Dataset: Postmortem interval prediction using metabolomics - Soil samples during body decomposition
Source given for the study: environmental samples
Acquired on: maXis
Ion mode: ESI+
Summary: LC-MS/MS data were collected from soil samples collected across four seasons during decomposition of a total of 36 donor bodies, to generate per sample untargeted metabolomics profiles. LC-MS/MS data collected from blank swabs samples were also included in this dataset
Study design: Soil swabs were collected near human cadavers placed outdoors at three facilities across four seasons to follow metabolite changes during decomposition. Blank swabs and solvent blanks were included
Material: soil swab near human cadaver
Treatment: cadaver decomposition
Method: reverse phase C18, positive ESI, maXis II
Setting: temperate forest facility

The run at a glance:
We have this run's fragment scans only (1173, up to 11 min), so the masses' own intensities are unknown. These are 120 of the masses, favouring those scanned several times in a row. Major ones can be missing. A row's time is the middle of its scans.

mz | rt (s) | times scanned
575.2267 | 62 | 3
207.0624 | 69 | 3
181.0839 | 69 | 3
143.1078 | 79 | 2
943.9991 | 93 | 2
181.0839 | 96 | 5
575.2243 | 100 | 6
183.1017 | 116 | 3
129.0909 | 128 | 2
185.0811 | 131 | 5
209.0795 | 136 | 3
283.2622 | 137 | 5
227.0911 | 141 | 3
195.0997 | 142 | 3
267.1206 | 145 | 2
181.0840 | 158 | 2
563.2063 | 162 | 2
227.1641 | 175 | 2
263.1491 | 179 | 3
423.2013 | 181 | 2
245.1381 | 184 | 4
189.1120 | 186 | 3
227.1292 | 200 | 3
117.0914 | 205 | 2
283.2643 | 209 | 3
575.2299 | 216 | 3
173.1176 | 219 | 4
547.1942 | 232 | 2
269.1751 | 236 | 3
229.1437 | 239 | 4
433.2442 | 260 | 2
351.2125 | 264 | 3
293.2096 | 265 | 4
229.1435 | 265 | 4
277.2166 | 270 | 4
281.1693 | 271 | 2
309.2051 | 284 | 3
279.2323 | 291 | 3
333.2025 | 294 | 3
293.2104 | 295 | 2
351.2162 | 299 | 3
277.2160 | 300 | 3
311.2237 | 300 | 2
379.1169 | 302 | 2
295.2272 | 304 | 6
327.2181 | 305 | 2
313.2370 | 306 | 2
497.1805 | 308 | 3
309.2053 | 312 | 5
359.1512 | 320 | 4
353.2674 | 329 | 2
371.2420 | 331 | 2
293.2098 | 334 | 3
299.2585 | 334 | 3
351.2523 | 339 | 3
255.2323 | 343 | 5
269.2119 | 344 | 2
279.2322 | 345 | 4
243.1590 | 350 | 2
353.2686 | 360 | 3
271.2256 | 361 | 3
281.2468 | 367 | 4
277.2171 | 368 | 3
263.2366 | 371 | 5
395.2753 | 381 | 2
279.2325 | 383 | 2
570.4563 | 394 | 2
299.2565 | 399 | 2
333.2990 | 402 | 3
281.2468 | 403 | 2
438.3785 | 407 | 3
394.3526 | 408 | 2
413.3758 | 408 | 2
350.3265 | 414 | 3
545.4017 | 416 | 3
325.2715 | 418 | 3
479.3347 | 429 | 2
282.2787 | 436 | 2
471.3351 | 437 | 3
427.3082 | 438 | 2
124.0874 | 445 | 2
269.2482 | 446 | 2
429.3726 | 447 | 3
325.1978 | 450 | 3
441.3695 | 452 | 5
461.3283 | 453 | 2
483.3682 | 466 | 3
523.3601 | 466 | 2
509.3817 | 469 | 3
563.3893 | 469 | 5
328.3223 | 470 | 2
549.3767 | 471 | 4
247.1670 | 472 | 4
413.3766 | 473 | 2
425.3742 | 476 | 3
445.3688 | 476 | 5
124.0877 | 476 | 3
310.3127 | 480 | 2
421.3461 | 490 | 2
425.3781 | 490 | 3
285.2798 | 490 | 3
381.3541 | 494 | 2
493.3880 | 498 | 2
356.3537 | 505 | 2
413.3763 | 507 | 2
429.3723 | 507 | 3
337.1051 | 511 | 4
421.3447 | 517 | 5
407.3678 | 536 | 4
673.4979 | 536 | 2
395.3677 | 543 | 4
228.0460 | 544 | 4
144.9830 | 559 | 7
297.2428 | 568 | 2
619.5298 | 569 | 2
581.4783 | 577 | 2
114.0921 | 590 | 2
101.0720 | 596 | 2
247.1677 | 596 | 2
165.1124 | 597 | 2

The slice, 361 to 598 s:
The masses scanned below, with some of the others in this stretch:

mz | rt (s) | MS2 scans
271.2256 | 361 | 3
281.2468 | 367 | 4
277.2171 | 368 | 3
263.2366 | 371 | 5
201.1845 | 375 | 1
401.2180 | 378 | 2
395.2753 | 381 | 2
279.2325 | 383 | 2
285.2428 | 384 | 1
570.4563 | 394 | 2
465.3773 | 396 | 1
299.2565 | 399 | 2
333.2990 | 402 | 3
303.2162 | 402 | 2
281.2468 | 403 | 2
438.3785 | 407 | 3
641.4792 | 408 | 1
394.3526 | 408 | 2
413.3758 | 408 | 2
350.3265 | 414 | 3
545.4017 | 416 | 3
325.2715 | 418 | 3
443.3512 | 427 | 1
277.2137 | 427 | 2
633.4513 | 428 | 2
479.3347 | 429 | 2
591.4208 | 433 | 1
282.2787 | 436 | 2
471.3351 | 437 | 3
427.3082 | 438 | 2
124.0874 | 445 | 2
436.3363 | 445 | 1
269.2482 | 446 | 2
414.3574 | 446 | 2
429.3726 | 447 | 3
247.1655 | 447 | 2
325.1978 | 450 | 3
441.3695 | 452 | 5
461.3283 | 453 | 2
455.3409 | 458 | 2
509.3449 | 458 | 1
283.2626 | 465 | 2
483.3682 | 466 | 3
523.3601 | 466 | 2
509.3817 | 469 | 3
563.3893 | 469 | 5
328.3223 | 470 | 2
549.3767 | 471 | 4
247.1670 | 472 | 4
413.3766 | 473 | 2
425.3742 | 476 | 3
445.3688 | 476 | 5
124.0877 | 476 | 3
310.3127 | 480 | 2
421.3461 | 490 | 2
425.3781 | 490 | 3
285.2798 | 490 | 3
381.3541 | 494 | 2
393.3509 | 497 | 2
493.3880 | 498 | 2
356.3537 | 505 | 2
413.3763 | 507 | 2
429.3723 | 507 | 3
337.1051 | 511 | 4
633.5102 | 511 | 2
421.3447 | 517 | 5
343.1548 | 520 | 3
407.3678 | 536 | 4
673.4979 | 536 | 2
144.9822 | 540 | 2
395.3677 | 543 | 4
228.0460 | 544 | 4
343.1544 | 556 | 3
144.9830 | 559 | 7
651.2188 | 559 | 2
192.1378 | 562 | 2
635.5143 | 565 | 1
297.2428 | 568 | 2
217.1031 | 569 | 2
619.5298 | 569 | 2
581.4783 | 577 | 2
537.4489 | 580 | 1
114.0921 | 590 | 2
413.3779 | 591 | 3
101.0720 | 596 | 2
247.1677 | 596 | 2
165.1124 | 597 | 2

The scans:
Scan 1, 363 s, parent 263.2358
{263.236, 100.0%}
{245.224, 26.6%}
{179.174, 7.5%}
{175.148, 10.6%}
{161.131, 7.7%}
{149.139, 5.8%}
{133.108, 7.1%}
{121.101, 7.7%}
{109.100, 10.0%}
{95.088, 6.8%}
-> Ion formula C18H31O+; adduct and structure open. (p = 0.98).
Annotated peaks:
  m/z 263.236 C18H31O+ precursor
  m/z 245.224 C18H29+ (loss of H2O)
  m/z 175.148 C13H19+ (loss of C5H12O)
  m/z 161.131 C12H17+
  m/z 121.101 C9H13+
  m/z 109.100 C8H13+

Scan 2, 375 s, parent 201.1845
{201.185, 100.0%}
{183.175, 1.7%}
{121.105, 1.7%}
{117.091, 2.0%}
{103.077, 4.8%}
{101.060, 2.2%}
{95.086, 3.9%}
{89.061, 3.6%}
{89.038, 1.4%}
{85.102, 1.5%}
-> Ion formula C12H25O2+; adduct and structure open. (p = 0.98).
Annotated peaks:
  m/z 201.185 C12H25O2+ precursor
  m/z 183.175 C12H23O+ (loss of H2O)
  m/z 117.091 C6H13O2+ (loss of C6H12)
  m/z 103.077 C5H11O2+ (loss of C7H14)
  m/z 101.060 C5H9O2+
  m/z 95.086 C7H11+
  m/z 85.102 C6H13+
Ranked candidates for C12H24O2 [M+H]+:
  Methyl undecanoate, CCCCCCCCCCC(=O)OC, p=0.08
  Ethyl decanoate, CCCCCCCCCC(=O)OCC, p=0.05
  something else, p=0.87

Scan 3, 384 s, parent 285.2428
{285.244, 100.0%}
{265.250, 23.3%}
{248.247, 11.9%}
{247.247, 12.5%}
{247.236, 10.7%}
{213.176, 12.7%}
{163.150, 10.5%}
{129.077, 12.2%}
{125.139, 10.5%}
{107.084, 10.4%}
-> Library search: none. No confident formula.

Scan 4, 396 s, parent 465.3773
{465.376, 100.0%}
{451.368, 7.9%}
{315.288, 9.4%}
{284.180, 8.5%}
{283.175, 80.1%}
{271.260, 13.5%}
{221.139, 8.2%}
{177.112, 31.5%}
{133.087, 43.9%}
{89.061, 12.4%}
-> Likely formula C25H52O7 ([M+H]+, ion C25H53O7+). (p = 0.96).
Annotated peaks:
  m/z 465.376 C25H53O7+ precursor
  m/z 451.368 C24H51O7+ (loss of CH2)
  m/z 315.288 C19H39O3+
  m/z 283.175 C12H27O7+
  m/z 271.260 C17H35O2+
Ranked candidates for C25H52O7 [M+H]+:
  CCCCCCCCCCCCCOCCOCCOCCOCCOCCOCCO, p=0.34
  CC(C)CCCCCCCCCCOCCOCCOCCOCCOCCOCCO, p=0.13
  something else, p=0.53

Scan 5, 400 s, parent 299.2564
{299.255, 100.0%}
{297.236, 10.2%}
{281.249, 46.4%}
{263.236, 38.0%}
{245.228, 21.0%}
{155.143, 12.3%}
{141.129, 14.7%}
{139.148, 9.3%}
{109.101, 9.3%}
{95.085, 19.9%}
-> Ion formula C18H35O3+; adduct and structure open. (p = 0.96).
Annotated peaks:
  m/z 299.255 C18H35O3+ precursor
  m/z 281.249 C18H33O2+ (loss of H2O)
  m/z 263.236 C18H31O+ (loss of 2 H2O)
  m/z 245.228 C18H29+ (loss of 3 H2O)
  m/z 155.143 C10H19O+
  m/z 139.148 C10H19+
  m/z 109.101 C8H13+
  m/z 95.085 C7H11+

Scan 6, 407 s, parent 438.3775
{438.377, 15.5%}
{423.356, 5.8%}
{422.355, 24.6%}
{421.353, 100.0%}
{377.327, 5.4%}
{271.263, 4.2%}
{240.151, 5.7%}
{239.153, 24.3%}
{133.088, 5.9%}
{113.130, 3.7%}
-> Likely formula C23H48O6 ([M+NH4]+, ion C23H52NO6+). (p = 0.93).
Annotated peaks:
  m/z 438.377 C23H52NO6+ precursor
  m/z 421.353 C23H49O6+ (loss of NH3)
  m/z 377.327 C21H45O5+ (loss of C2H7NO)
Ranked candidates for C23H48O6 [M+NH4]+:
  2-[2-[2-[2-(2-tridecoxyethoxy)ethoxy]ethoxy]ethoxy]ethanol, CCCCCCCCCCCCCOCCOCCOCCOCCOCCO, p=0.37
  CCCCCCCCCCC(C)COCCOCCOCCOCCOCCO (in silico), p=0.03
  something else, p=0.60

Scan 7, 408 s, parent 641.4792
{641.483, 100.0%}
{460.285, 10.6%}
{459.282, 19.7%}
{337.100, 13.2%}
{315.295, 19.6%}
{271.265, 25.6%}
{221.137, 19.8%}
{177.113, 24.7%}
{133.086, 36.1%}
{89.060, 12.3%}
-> Best ion formula, uncertain: C33H69O11+. (p = 0.63).
Annotated peaks:
  m/z 641.483 C33H69O11+ precursor
  m/z 459.282 C20H43O11+
  m/z 271.265 C17H35O2+
  m/z 221.137 C10H21O5+
  m/z 177.113 C8H17O4+
  m/z 133.086 C6H13O3+
  m/z 89.060 C4H9O2+
Ranked candidates for C33H68O11 [M+H]+:
  C13-Alcohol-10-ethoxylate, CCCCCCCCCCCCCOCCOCCOCCOCCOCCOCCOCCOCCOCCOCCO, p=0.20
  CCCCCCCCCCCC(C)OCCOCCOCCOCCOCCOCCOCCOCCOCCOCCO, p=0.06
  CCCCCCCOCCOCCOCCOCCOCC(O)COCCOCCOCCOCCOCCCCCCC, p=0.05
  CCCCCCCOCCOCCOCCOCCOCCOCCOCCOCCOCCOCCOCCCCCC, p=0.05
  CCCCCCCCOCCOCCOCCOCCOCCOCCOCCOCCOCCOCCOCCCCC, p=0.05
  something else, p=0.59

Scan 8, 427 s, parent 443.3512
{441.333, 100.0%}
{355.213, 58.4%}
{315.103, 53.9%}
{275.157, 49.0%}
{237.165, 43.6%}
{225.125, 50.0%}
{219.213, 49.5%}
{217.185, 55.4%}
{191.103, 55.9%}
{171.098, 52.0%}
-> Best ion formula, uncertain: C29H47O3+.

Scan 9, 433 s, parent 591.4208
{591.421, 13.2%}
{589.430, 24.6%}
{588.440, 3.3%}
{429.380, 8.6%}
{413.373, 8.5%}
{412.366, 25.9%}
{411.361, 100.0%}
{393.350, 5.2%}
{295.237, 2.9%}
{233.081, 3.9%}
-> Likely formula C35H58O7 ([M+H]+, ion C35H59O7+). (p = 0.92).
Annotated peaks:
  m/z 591.421 C35H59O7+ precursor
  m/z 413.373 C29H49O+
  m/z 411.361 C29H47O+
  m/z 393.350 C29H45+
Ranked candidates for C35H58O7 [M+H]+:
  CCC(CCC(C)C1CCC2C3C(=O)C=C4CC(OC5OC(CO)C(O)C(O)C5O)CCC4(C)C3CCC12C)C(C)C, p=0.47
  something else, p=0.53

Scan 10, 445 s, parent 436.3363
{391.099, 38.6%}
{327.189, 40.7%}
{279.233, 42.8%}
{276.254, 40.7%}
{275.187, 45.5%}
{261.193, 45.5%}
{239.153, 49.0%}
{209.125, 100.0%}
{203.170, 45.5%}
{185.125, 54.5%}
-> Best ion formula, uncertain: C24H47NNaO4+. Another ion of the same compound would help confirm this.

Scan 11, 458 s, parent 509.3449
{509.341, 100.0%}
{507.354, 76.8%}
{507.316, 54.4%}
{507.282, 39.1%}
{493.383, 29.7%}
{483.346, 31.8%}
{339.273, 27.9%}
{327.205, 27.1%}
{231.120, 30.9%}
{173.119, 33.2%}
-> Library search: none. No confident formula.

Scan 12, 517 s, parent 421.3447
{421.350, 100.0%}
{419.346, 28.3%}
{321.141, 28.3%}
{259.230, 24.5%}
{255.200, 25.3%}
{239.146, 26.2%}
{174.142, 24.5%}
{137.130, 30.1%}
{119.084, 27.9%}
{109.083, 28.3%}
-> Best ion formula, uncertain: C30H45O+. This scan alone may not settle the call. Some main peaks are unassigned, so the spectrum may be mixed.

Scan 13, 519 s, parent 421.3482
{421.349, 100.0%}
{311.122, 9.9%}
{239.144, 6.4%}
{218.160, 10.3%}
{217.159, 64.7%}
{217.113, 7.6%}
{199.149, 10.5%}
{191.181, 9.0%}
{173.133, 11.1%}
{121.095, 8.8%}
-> Best ion formula, uncertain: C30H45O+. This scan alone may not settle the call. (p = 0.78).
Annotated peaks:
  m/z 421.349 C30H45O+ precursor
  m/z 239.144 C17H19O+
  m/z 217.159 C15H21O+
  m/z 199.149 C15H19+
  m/z 191.181 C14H23+
  m/z 173.133 C13H17+

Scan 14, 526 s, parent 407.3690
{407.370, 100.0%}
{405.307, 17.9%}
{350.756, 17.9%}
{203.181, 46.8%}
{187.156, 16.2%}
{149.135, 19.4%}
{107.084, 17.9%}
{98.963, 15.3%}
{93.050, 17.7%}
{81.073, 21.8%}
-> Best ion formula, uncertain: C30H47+. This scan alone may not settle the call.

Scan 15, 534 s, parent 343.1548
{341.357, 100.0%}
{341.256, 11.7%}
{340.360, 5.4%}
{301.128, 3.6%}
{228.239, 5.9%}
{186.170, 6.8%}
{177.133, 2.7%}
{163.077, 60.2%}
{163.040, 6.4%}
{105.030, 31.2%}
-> Ion formula C20H23O5+; adduct and structure open. Some main peaks are unassigned, so the spectrum may be mixed.

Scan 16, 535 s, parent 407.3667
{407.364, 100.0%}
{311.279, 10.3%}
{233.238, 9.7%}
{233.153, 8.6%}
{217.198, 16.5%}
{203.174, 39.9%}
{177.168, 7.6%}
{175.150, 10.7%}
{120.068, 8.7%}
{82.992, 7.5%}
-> Best ion formula, uncertain: C30H47+. This scan alone may not settle the call.

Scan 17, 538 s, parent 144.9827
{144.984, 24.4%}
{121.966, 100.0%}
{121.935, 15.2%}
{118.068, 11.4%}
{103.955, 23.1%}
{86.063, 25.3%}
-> Best ion formula, uncertain: C5H2N2NaS+. Some main peaks are unassigned, so the spectrum may be mixed.

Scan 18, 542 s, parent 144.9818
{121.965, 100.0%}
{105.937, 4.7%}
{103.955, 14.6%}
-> Best ion formula, uncertain: C5H2N2NaS+. This scan alone may not settle the call. Some main peaks are unassigned, so the spectrum may be mixed.

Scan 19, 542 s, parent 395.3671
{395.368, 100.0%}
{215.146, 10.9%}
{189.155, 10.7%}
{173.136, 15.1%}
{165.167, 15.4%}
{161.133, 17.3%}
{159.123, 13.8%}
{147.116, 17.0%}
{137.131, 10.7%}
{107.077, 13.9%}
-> Best ion formula, uncertain: C29H47+. This scan alone may not settle the call.

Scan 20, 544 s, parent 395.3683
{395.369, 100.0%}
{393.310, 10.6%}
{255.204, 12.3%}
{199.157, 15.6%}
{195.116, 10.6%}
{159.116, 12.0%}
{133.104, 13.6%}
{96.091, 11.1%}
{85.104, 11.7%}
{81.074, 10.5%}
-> Best ion formula, uncertain: C29H47+. This scan alone may not settle the call.

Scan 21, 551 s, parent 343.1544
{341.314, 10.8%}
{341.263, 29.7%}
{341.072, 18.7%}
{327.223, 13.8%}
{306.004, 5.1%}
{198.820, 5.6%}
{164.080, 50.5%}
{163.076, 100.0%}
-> Ion formula C20H23O5+; adduct and structure open. This scan alone may not settle the call. Some main peaks are unassigned, so the spectrum may be mixed.

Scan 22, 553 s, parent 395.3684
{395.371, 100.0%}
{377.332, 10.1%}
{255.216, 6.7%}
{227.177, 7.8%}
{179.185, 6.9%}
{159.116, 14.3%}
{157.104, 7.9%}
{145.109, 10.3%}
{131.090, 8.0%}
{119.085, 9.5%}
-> Best ion formula, uncertain: C29H47+. This scan alone may not settle the call.

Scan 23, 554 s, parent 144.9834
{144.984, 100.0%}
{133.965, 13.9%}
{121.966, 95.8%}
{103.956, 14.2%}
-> Best ion formula, uncertain: C5H2N2NaS+. This scan alone may not settle the call. Some main peaks are unassigned, so the spectrum may be mixed.

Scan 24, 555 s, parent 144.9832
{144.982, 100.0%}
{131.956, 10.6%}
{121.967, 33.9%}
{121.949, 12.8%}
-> Best ion formula, uncertain: C5H2N2NaS+.

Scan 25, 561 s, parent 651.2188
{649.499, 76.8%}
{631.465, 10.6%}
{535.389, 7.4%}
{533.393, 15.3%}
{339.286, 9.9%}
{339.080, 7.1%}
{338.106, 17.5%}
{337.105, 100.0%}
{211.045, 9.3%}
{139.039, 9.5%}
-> Best ion formula, uncertain: C36H36NaO10+. This scan alone may not settle the call.

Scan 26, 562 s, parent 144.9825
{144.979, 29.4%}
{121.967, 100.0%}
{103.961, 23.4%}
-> Best ion formula, uncertain: C5H2N2NaS+. This scan alone may not settle the call. Some main peaks are unassigned, so the spectrum may be mixed.

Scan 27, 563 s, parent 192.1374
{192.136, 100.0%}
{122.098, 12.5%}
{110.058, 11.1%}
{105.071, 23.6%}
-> [M+H]+ of C12H17NO; best candidate, uncertain: C4 0 N-Acyl 2-phenylethylamine, CCCC(=O)NCCc1ccccc1. (p = 0.52).
Annotated peaks:
  m/z 192.136 C12H18NO+ precursor
  m/z 110.058 C6H8NO+ (loss of C6H10)
  m/z 105.071 C8H9+ (loss of C4H9NO)
Ranked candidates for C12H17NO [M+H]+:
  C4 0 N-Acyl 2-phenylethylamine, CCCC(=O)NCCc1ccccc1, p=0.52
  N-Phenethylisobutyramide, CC(C)C(=O)NCCc1ccccc1, p=0.19
  something else, p=0.29

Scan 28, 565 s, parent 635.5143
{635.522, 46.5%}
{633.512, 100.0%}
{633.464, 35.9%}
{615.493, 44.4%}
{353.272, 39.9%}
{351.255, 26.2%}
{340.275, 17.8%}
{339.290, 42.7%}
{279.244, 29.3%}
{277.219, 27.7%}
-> Best ion formula, uncertain: C39H71O6+. This scan alone may not settle the call.

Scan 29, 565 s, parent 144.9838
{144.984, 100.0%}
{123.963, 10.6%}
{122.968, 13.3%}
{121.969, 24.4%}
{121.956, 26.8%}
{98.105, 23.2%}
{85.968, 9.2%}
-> Best ion formula, uncertain: C5H2N2NaS+. This scan alone may not settle the call.

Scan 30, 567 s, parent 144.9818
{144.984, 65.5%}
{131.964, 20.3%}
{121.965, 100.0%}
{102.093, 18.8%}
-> Best ion formula, uncertain: C5H2N2NaS+. This scan alone may not settle the call. Some main peaks are unassigned, so the spectrum may be mixed.

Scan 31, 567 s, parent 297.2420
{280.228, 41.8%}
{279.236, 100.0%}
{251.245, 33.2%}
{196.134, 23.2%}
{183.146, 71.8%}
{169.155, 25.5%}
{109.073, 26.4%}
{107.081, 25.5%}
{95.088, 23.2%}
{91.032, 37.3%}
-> Best ion formula, uncertain: C18H33O3+. Some main peaks are unassigned, so the spectrum may be mixed.

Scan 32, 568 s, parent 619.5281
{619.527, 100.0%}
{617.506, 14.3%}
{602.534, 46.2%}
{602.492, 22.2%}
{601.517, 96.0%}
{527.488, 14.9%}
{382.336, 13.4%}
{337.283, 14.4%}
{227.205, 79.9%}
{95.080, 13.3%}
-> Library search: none. No confident formula. Mass differences fit H2O to 601.517.

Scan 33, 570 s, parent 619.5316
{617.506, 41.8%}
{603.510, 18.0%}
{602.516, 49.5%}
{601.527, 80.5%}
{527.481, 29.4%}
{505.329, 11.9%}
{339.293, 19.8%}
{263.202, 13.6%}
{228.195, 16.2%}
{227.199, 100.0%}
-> Best ion formula, uncertain: C39H71O5+.

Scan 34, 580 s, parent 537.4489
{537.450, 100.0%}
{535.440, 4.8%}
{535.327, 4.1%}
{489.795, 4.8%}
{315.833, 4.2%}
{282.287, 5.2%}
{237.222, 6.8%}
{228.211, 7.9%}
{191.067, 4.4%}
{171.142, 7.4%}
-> Best ion formula, uncertain: C33H61O5+.

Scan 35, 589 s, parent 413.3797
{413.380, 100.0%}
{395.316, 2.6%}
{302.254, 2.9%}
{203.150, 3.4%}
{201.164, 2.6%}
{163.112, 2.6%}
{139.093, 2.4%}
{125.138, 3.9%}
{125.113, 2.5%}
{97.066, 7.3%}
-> Best ion formula, uncertain: C29H49O+. This scan alone may not settle the call.

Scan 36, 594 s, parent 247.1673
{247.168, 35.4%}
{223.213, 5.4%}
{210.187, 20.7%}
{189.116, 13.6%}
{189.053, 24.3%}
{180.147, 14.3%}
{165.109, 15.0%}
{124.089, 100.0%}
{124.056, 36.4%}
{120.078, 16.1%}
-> Best ion formula, uncertain: C16H23O2+.

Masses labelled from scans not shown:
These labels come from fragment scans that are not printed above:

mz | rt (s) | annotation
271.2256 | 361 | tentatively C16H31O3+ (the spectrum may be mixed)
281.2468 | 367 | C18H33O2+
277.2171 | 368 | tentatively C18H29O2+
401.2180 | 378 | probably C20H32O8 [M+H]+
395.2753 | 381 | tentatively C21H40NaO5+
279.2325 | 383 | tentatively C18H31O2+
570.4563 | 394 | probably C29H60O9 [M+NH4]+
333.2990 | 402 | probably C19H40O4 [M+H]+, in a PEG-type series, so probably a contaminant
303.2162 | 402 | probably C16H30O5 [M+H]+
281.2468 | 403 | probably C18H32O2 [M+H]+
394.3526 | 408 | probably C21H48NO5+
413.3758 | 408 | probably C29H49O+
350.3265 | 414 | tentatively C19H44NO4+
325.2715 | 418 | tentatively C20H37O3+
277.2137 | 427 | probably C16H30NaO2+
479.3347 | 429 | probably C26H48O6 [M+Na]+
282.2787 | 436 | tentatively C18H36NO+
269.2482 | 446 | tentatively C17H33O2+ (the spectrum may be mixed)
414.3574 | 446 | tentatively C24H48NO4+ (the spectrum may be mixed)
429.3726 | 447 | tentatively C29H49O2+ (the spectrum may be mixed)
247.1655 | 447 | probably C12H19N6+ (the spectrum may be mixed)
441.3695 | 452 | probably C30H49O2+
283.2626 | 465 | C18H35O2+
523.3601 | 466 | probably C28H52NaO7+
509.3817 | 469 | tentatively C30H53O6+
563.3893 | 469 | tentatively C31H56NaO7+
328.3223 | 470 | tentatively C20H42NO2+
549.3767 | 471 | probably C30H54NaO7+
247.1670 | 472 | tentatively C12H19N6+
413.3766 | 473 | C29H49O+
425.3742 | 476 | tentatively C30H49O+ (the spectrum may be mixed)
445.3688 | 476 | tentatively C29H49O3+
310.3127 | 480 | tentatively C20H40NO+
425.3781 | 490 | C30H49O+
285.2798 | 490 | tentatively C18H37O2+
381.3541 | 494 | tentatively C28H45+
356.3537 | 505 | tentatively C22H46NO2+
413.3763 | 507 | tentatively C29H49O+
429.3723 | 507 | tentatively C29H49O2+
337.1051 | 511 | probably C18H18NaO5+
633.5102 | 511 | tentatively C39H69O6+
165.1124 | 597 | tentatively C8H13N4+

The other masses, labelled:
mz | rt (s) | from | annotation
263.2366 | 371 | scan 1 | C18H31O+
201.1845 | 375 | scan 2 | C12H25O2+
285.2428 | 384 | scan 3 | not assigned
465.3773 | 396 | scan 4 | probably C25H52O7 [M+H]+, in a PEG-type series, so probably a contaminant
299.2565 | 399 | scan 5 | C18H35O3+
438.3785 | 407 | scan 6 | probably C23H48O6 [M+NH4]+
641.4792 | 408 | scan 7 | tentatively C33H69O11+
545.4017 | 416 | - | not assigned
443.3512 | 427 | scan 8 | tentatively C29H47O3+
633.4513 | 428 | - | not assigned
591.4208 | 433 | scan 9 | probably C35H58O7 [M+H]+
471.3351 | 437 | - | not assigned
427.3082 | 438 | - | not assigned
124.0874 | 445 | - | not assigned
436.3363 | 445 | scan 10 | tentatively C24H47NNaO4+
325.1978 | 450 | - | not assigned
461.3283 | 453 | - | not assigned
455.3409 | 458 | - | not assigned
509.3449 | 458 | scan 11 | not assigned
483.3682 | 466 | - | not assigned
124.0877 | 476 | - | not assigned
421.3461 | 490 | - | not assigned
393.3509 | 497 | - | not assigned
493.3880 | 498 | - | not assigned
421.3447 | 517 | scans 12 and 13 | tentatively C30H45O+ (the spectrum may be mixed)
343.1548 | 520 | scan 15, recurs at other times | probably C20H23O5+ (the spectrum may be mixed) (perhaps background, or a peak's tail)
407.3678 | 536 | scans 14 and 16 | tentatively C30H47+
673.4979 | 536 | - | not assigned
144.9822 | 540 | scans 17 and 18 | tentatively C5H2N2NaS+ (the spectrum may be mixed)
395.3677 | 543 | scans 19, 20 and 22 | tentatively C29H47+
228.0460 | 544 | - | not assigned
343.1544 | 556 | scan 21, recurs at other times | probably C20H23O5+ (the spectrum may be mixed) (perhaps background, or a peak's tail)
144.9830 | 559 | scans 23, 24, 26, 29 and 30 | tentatively C5H2N2NaS+ (the spectrum may be mixed)
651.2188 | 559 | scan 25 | tentatively C36H36NaO10+
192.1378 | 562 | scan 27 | tentatively C4 0 N-Acyl 2-phenylethylamine, C12H17NO [M+H]+
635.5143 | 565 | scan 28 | tentatively C39H71O6+
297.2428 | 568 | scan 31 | tentatively C18H33O3+ (the spectrum may be mixed)
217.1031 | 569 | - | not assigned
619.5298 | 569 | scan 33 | tentatively C39H71O5+
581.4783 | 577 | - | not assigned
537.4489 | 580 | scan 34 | tentatively C33H61O5+
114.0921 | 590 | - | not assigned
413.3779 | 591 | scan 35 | tentatively C29H49O+
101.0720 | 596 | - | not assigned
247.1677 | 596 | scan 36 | tentatively C16H23O2+